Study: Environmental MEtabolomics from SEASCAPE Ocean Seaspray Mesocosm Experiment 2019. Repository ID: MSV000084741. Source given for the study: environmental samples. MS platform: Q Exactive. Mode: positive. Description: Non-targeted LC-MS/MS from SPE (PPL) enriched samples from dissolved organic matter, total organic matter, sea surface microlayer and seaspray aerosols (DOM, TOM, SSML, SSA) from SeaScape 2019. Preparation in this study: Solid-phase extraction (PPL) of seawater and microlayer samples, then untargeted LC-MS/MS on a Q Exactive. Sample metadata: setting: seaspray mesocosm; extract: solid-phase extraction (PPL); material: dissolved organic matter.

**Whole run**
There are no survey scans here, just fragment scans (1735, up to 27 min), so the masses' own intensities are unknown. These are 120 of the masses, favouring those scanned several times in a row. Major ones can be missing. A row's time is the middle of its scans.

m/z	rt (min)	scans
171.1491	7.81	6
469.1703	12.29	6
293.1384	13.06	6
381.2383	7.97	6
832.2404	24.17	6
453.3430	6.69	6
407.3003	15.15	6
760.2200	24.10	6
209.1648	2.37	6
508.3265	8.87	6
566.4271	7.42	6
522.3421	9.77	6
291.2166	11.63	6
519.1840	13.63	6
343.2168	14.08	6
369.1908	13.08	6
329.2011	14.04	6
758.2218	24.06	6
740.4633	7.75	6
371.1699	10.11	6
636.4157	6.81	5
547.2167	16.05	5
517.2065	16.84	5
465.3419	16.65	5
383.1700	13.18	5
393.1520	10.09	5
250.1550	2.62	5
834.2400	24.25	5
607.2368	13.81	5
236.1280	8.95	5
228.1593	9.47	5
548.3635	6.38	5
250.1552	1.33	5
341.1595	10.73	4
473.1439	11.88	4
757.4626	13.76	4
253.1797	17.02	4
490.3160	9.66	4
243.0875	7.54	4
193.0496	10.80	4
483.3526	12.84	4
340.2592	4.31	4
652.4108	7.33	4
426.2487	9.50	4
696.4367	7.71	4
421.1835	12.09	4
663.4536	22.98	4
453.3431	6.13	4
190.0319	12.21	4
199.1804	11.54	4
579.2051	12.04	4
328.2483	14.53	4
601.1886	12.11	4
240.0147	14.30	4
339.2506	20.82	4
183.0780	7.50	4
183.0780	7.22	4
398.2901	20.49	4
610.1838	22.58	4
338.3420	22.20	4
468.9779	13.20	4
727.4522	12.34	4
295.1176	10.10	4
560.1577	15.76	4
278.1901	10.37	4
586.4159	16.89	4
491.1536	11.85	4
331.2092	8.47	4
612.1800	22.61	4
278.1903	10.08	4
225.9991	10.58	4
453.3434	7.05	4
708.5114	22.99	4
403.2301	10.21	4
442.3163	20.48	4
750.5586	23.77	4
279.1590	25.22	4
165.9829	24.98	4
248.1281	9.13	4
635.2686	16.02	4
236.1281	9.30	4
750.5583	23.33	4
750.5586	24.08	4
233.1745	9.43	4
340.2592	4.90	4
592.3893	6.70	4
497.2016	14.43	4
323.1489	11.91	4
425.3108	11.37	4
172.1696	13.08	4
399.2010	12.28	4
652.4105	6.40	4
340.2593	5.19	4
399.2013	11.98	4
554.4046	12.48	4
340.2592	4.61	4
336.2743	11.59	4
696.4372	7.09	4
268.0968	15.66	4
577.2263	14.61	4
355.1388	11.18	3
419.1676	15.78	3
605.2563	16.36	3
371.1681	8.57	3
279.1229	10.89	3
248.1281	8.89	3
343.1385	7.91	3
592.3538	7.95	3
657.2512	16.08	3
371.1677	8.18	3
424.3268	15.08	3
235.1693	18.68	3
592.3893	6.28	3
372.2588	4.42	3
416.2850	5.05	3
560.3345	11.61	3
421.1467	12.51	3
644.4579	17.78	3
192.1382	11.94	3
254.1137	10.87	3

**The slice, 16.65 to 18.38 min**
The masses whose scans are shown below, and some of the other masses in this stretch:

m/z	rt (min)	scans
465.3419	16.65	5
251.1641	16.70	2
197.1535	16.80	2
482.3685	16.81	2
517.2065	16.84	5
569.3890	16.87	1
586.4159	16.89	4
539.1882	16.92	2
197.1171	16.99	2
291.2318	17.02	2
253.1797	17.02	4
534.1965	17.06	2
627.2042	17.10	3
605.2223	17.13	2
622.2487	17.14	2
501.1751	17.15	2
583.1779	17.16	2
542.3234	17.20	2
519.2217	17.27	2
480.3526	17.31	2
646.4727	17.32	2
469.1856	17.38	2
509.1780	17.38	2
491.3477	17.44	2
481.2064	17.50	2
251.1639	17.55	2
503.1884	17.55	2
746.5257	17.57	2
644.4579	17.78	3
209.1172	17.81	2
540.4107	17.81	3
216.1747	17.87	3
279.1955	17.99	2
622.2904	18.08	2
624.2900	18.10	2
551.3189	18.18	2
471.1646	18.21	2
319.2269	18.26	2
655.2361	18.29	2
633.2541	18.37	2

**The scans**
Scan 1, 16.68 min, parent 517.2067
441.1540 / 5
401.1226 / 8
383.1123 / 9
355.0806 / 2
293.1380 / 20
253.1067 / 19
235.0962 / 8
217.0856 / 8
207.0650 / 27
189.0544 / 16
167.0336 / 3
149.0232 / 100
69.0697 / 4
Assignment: The ion is C27H33O10+. (p = 0.92).
Annotated peaks: 441.1540 C24H25O8+; 401.1226 C21H21O8+; 383.1123 C21H19O7+; 293.1380 C16H21O5+; 253.1067 C13H17O5+; 235.0962 C13H15O4+; 217.0856 C13H13O3+; 207.0650 C11H11O4+; 189.0544 C11H9O3+; 149.0232 C8H5O3+

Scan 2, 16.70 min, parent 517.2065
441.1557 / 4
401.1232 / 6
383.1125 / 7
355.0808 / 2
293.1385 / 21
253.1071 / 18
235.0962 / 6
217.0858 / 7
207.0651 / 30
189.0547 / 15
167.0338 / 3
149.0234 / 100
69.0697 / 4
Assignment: The ion is C27H33O10+. (p = 0.92).
Annotated peaks: 441.1557 C24H25O8+; 401.1232 C21H21O8+; 383.1125 C21H19O7+; 293.1385 C16H21O5+; 253.1071 C13H17O5+; 235.0962 C13H15O4+; 217.0858 C13H13O3+; 207.0651 C11H11O4+; 189.0547 C11H9O3+; 149.0234 C8H5O3+

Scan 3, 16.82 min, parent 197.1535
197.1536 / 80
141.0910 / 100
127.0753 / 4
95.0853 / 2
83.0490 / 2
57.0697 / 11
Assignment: The ion is C12H21O2+. (p = 1.00).
Annotated peaks: 197.1536 C12H21O2+ precursor; 141.0910 C8H13O2+; 57.0697 C4H9+

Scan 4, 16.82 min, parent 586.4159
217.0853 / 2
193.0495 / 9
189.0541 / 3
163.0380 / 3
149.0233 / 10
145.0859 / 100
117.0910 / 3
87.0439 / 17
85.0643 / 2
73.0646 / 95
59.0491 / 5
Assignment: C28H60NO11+; most likely C28H56O11 as [M+NH4]+. No structure assigned. (p = 0.77).
Annotated peaks: 193.0495 C10H9O4+; 149.0233 C8H5O3+; 145.0859 C7H13O3+; 87.0439 C4H7O2+; 73.0646 C4H9O+; 59.0491 C3H7O+

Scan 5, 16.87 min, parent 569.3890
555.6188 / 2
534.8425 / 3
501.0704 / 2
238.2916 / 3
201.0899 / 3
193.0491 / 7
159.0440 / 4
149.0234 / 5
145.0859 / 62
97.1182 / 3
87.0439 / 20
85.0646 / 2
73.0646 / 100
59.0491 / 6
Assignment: Elutes with scan 4, and the two masses fit one molecule, C28H56O11, as [M+NH4]+ there and [M+H]+ here. That would make the ion C28H57O11+.
Annotated peaks: 193.0491 C10H9O4+; 159.0440 C10H7O2+; 149.0234 C8H5O3+; 145.0859 C7H13O3+; 87.0439 C4H7O2+; 73.0646 C4H9O+; 59.0491 C3H7O+

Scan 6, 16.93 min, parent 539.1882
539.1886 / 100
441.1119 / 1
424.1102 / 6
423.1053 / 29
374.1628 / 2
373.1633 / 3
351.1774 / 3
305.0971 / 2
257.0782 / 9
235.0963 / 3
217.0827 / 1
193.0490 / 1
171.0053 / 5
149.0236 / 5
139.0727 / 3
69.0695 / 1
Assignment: C27H32NaO10+; most likely C27H32O10 as [M+Na]+. No structure assigned. (p = 0.97). Class: Benzene and substituted derivatives.
Annotated peaks: 539.1886 C27H32NaO10+ precursor; 423.1053 C21H20NaO8+; 257.0782 C13H14NaO4+; 235.0963 C13H15O4+; 217.0827 C11H14NaO3+; 149.0236 C8H5O3+; 139.0727 C6H12NaO2+; 69.0695 C5H9+

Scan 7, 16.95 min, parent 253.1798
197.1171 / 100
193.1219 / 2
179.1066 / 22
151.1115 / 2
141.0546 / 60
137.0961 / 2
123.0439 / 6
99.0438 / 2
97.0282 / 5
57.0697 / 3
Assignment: C15H25O3+; most likely C15H24O3 as [M+H]+. No structure assigned. (p = 0.95).
Annotated peaks: 197.1171 C11H17O3+; 179.1066 C11H15O2+; 141.0546 C7H9O3+; 123.0439 C7H7O2+; 97.0282 C5H5O2+
Chance of each structure for C15H24O3 [M+H]+: 5,7-ditert-butyl-8-oxabicyclo[3.2.1]octane-3,6-dione, CC(C)(C)C1C(=O)C2(C(C)(C)C)CC(=O)CC1O2 0.09; CC(C)(C)CC(=O)C=CC=CC(=O)OC(C)(C)C (in silico) 0.04; none of these 0.87

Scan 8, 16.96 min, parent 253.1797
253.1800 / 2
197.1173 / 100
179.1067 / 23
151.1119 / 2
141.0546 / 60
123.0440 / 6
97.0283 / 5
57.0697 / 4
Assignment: C15H25O3+; most likely C15H24O3 as [M+H]+. No structure assigned. (p = 0.94).
Annotated peaks: 253.1800 C15H25O3+ precursor; 197.1173 C11H17O3+; 179.1067 C11H15O2+; 141.0546 C7H9O3+; 123.0440 C7H7O2+; 97.0283 C5H5O2+
Chance of each structure for C15H24O3 [M+H]+: 5,7-ditert-butyl-8-oxabicyclo[3.2.1]octane-3,6-dione, CC(C)(C)C1C(=O)C2(C(C)(C)C)CC(=O)CC1O2 0.09; CC(C)(C)CC(=O)C=CC=CC(=O)OC(C)(C)C (in silico) 0.04; none of these 0.87

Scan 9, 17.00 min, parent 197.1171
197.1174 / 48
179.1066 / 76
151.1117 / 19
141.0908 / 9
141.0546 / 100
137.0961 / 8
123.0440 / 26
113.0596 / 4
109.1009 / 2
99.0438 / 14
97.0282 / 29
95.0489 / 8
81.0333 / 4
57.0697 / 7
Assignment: The ion is C11H17O3+. (p = 1.00).
Annotated peaks: 197.1174 C11H17O3+ precursor; 179.1066 C11H15O2+; 151.1117 C10H15O+; 141.0908 C8H13O2+; 141.0546 C7H9O3+; 137.0961 C9H13O+; 123.0440 C7H7O2+; 113.0596 C6H9O2+; 99.0438 C5H7O2+; 97.0282 C5H5O2+; 95.0489 C6H7O+; 81.0333 C5H5O+; 57.0697 C4H9+

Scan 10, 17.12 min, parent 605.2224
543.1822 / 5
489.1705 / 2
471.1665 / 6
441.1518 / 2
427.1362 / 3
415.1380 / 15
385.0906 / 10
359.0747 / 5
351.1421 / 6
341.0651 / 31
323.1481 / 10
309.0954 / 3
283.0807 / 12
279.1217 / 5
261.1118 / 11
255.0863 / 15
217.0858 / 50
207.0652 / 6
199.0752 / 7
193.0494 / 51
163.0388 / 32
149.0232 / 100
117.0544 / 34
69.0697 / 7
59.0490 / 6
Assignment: Ion formula probably C30H37O13+. (p = 0.82).
Annotated peaks: 415.1380 C22H23O8+; 385.0906 C20H17O8+; 341.0651 C18H13O7+; 323.1481 C17H23O6+; 283.0807 C13H15O7+; 279.1217 C15H19O5+; 261.1118 C15H17O4+; 255.0863 C12H15O6+; 217.0858 C13H13O3+; 207.0652 C11H11O4+; 199.0752 C13H11O2+; 193.0494 C10H9O4+; 163.0388 C9H7O3+; 149.0232 C8H5O3+; 117.0544 C5H9O3+; 69.0697 C5H9+; 59.0490 C3H7O+

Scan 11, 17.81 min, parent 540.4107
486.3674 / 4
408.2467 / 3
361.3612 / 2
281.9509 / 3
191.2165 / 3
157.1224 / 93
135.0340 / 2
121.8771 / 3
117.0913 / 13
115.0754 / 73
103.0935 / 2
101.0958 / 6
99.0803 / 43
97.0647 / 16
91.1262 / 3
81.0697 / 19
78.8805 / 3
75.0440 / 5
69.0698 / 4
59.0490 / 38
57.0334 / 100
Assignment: C27H58NO9+; most likely C27H54O9 as [M+NH4]+. No structure assigned. (p = 0.90).
Annotated peaks: 157.1224 C9H17O2+; 117.0913 C6H13O2+; 115.0754 C6H11O2+; 101.0958 C6H13O+; 99.0803 C6H11O+; 97.0647 C6H9O+; 81.0697 C6H9+; 75.0440 C3H7O2+; 69.0698 C5H9+; 59.0490 C3H7O+; 57.0334 C3H5O+
Chance of each structure for C27H54O9 [M+NH4]+: C=CCOCC(C)OCC(C)OCC(C)OCC(C)OCC(C)OCC(C)OCC(C)OCC(C)O (in silico) 0.19; C=CCOC(C)COC(C)COC(C)COC(C)COC(C)COC(C)COC(C)COC(C)CO (in silico) 0.03; none of these 0.78

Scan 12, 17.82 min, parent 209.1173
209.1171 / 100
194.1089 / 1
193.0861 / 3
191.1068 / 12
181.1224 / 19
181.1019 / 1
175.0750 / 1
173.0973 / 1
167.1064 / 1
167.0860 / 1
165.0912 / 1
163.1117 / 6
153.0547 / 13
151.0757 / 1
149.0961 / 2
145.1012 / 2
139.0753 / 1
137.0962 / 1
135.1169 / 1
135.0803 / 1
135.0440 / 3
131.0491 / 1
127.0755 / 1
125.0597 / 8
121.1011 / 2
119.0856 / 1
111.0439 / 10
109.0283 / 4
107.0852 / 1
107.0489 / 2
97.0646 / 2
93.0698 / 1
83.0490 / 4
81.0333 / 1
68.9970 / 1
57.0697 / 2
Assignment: The ion is C12H17O3+. (p = 1.00).
Annotated peaks: 209.1171 C12H17O3+ precursor; 193.0861 C11H13O3+; 191.1068 C12H15O2+; 181.1224 C11H17O2+; 165.0912 C10H13O2+; 163.1117 C11H15O+; 153.0547 C8H9O3+; 149.0961 C10H13O+; 145.1012 C11H13+; 135.1169 C10H15+; 135.0440 C8H7O2+; 131.0491 C9H7O+; 127.0755 C7H11O2+; 125.0597 C7H9O2+; 121.1011 C9H13+; 111.0439 C6H7O2+; 109.0283 C6H5O2+; 107.0852 C8H11+; 107.0489 C7H7O+; 97.0646 C6H9O+; 93.0698 C7H9+; 83.0490 C5H7O+; 57.0697 C4H9+

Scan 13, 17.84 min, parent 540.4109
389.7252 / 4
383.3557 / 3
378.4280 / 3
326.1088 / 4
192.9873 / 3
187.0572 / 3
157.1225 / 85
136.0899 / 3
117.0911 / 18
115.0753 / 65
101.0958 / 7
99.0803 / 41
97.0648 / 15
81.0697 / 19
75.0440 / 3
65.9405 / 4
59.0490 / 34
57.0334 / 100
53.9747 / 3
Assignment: C27H58NO9+; most likely C27H54O9 as [M+NH4]+. No structure assigned. (p = 0.90). Class: Organooxygen compounds.
Annotated peaks: 157.1225 C9H17O2+; 117.0911 C6H13O2+; 115.0753 C6H11O2+; 101.0958 C6H13O+; 99.0803 C6H11O+; 97.0648 C6H9O+; 81.0697 C6H9+; 59.0490 C3H7O+; 57.0334 C3H5O+
Chance of each structure for C27H54O9 [M+NH4]+: C=CCOCC(C)OCC(C)OCC(C)OCC(C)OCC(C)OCC(C)OCC(C)OCC(C)O (in silico) 0.19; C=CCOC(C)COC(C)COC(C)COC(C)COC(C)COC(C)COC(C)COC(C)CO (in silico) 0.03; none of these 0.78

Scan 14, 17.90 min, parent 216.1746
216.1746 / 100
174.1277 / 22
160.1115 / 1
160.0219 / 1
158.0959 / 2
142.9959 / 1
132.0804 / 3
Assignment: The ion is C15H22N+. (p = 1.00).
Annotated peaks: 216.1746 C15H22N+ precursor; 174.1277 C12H16N+; 160.1115 C11H14N+; 158.0959 C11H12N+; 132.0804 C9H10N+

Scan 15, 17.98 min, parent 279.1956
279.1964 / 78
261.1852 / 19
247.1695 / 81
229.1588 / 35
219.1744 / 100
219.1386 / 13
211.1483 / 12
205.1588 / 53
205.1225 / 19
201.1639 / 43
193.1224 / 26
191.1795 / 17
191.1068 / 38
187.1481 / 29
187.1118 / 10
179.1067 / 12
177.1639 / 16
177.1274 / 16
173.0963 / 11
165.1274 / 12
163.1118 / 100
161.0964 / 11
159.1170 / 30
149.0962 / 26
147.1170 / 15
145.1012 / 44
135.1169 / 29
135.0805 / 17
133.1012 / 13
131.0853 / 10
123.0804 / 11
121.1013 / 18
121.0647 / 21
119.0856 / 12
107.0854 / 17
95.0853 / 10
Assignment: The ion is C17H27O3+. (p = 1.00).
Annotated peaks: 279.1964 C17H27O3+ precursor; 261.1852 C17H25O2+; 247.1695 C16H23O2+; 229.1588 C16H21O+; 219.1744 C15H23O+; 219.1386 C14H19O2+; 211.1483 C16H19+; 205.1588 C14H21O+; 205.1225 C13H17O2+; 201.1639 C15H21+; 193.1224 C12H17O2+; 191.1795 C14H23+; 191.1068 C12H15O2+; 187.1481 C14H19+; 179.1067 C11H15O2+; 177.1639 C13H21+; 177.1274 C12H17O+; 165.1274 C11H17O+; 163.1118 C11H15O+; 161.0964 C11H13O+; 159.1170 C12H15+; 149.0962 C10H13O+; 147.1170 C11H15+; 145.1012 C11H13+; 135.1169 C10H15+; 135.0805 C9H11O+; 133.1012 C10H13+; 131.0853 C10H11+; 123.0804 C8H11O+; 121.1013 C9H13+; 121.0647 C8H9O+; 119.0856 C9H11+; 107.0854 C8H11+; 95.0853 C7H11+

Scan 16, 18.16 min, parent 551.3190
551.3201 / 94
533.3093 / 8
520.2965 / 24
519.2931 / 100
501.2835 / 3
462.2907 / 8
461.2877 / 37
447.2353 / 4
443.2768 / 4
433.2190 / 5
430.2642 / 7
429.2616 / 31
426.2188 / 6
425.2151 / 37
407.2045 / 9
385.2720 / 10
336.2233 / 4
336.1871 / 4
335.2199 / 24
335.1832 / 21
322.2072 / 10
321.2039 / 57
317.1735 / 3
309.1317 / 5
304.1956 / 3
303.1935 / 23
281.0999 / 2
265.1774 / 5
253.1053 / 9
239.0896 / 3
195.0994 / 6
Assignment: C28H48NaO9+; most likely C28H48O9 as [M+Na]+. No structure assigned. (p = 0.97).
Annotated peaks: 551.3201 C28H48NaO9+ precursor; 533.3093 C28H46NaO8+; 519.2931 C27H44NaO8+; 461.2877 C25H42NaO6+; 443.2768 C25H40NaO5+; 433.2190 C22H34NaO7+; 429.2616 C24H38NaO5+; 425.2151 C20H34NaO8+; 407.2045 C20H32NaO7+; 385.2720 C23H38NaO3+; 335.2199 C18H32NaO4+; 335.1832 C17H28NaO5+; 321.2039 C17H30NaO4+; 309.1317 C14H22NaO6+; 303.1935 C17H28NaO3+; 265.1774 C14H26NaO3+; 253.1053 C11H18NaO5+; 195.0994 C9H16NaO3+

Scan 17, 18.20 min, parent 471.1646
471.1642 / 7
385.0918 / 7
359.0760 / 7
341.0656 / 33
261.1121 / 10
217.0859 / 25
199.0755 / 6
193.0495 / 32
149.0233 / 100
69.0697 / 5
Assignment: Precursor ion composition C25H27O9+; no structure assigned.
Annotated peaks: 471.1642 C25H27O9+ precursor; 385.0918 C20H17O8+; 359.0760 C18H15O8+; 341.0656 C18H13O7+; 261.1121 C15H17O4+; 217.0859 C13H13O3+; 199.0755 C13H11O2+; 193.0495 C10H9O4+; 149.0233 C8H5O3+; 69.0697 C5H9+

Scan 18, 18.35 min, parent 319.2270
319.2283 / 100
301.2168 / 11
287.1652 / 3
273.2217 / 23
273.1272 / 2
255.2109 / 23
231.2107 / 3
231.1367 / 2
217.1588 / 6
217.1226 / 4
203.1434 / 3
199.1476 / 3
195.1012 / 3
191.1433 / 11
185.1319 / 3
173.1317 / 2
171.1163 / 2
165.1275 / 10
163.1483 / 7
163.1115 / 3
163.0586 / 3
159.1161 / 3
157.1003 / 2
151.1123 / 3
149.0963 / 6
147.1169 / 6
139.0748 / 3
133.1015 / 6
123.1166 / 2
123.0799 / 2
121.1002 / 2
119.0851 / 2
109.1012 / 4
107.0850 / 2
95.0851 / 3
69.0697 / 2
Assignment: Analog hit: 7-hydroxy-1,4a-dimethyl-9-oxo-7-propan-2-yl-2,3,4,4b,5,6,10,10a-octahydrophenanthrene-1-carboxylic acid | CC(C)C1(O)C=C2C(=O)CC3C(C)(C(=O)O)CCCC3(C)C2CC1 | [M+H-H2O]+ | delta +2.0157 | +H2. Ion formula C20H31O3+. The formula is firmer than the structure.
Annotated peaks: 319.2283 C20H31O3+ precursor; 301.2168 C20H29O2+; 273.2217 C19H29O+; 255.2109 C19H27+; 231.2107 C17H27+; 217.1588 C15H21O+; 203.1434 C14H19O+; 199.1476 C15H19+; 191.1433 C13H19O+; 173.1317 C13H17+; 165.1275 C11H17O+; 163.1483 C12H19+; 163.1115 C11H15O+; 159.1161 C12H15+; 151.1123 C10H15O+; 149.0963 C10H13O+; 147.1169 C11H15+; 139.0748 C8H11O2+; 133.1015 C10H13+; 123.1166 C9H15+; 121.1002 C9H13+; 119.0851 C9H11+; 109.1012 C8H13+; 107.0850 C8H11+; 95.0851 C7H11+

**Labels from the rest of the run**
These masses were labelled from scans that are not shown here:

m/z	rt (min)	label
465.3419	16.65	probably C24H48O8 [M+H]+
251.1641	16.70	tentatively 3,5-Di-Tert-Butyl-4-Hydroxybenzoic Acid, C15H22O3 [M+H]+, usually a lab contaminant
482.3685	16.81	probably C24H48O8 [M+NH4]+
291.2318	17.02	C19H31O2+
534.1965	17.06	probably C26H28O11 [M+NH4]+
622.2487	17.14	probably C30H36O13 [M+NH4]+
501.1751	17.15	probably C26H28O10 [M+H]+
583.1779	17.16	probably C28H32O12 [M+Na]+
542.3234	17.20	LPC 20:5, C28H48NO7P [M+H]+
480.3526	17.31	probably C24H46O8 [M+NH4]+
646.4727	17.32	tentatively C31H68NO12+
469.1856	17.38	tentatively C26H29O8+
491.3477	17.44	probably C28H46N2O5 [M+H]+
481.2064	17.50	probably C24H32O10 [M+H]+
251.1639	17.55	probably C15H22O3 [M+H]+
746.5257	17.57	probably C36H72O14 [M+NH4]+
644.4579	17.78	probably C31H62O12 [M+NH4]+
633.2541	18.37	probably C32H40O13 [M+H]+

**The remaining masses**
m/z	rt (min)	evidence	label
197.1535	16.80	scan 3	C12H21O2+
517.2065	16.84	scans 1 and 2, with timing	probably [M+H]+ of the molecule that gives 539.1882 (C27H32O10)
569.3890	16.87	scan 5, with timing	probably [M+H]+ of the molecule that gives 586.4159 (C28H56O11)
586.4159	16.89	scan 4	probably C28H56O11 [M+NH4]+
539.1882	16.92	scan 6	probably C27H32O10 [M+Na]+
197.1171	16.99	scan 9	C11H17O3+
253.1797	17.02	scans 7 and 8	probably C15H24O3 [M+H]+
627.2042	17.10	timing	probably [M+Na]+ of the molecule that gives 622.2487 (C30H36O13)
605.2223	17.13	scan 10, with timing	probably [M+H]+ of the molecule that gives 622.2487 (C30H36O13)
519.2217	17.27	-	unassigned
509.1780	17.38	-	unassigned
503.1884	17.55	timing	probably [M+Na]+ of the molecule that gives 481.2064 (C24H32O10)
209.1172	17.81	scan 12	C12H17O3+
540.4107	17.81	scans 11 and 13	probably C27H54O9 [M+NH4]+
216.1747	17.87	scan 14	C15H22N+
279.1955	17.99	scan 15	C17H27O3+
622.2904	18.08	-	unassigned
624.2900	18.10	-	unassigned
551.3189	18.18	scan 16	probably C28H48O9 [M+Na]+
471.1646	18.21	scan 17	C25H27O9+
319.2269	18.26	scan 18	C20H31O3+
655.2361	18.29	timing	probably [M+Na]+ of the molecule that gives 633.2541 (C32H40O13)

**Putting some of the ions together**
- At 16.89 min, 2 masses probably come from one molecule, C28H56O11: 586.4159 [M+NH4]+ and 569.3890 [M+H]+.
- At 16.92 min, 2 masses probably come from one molecule, C27H32O10: 539.1882 [M+Na]+ and 517.2065 [M+H]+.
- At 17.14 min, 3 masses probably come from one molecule, C30H36O13: 622.2487 [M+NH4]+, 605.2223 [M+H]+ and 627.2042 [M+Na]+.
- At 17.50 min, 2 masses probably come from one molecule, C24H32O10: 481.2064 [M+H]+ and 503.1884 [M+Na]+.
- At 18.37 min, 2 masses probably come from one molecule, C32H40O13: 633.2541 [M+H]+ and 655.2361 [M+Na]+.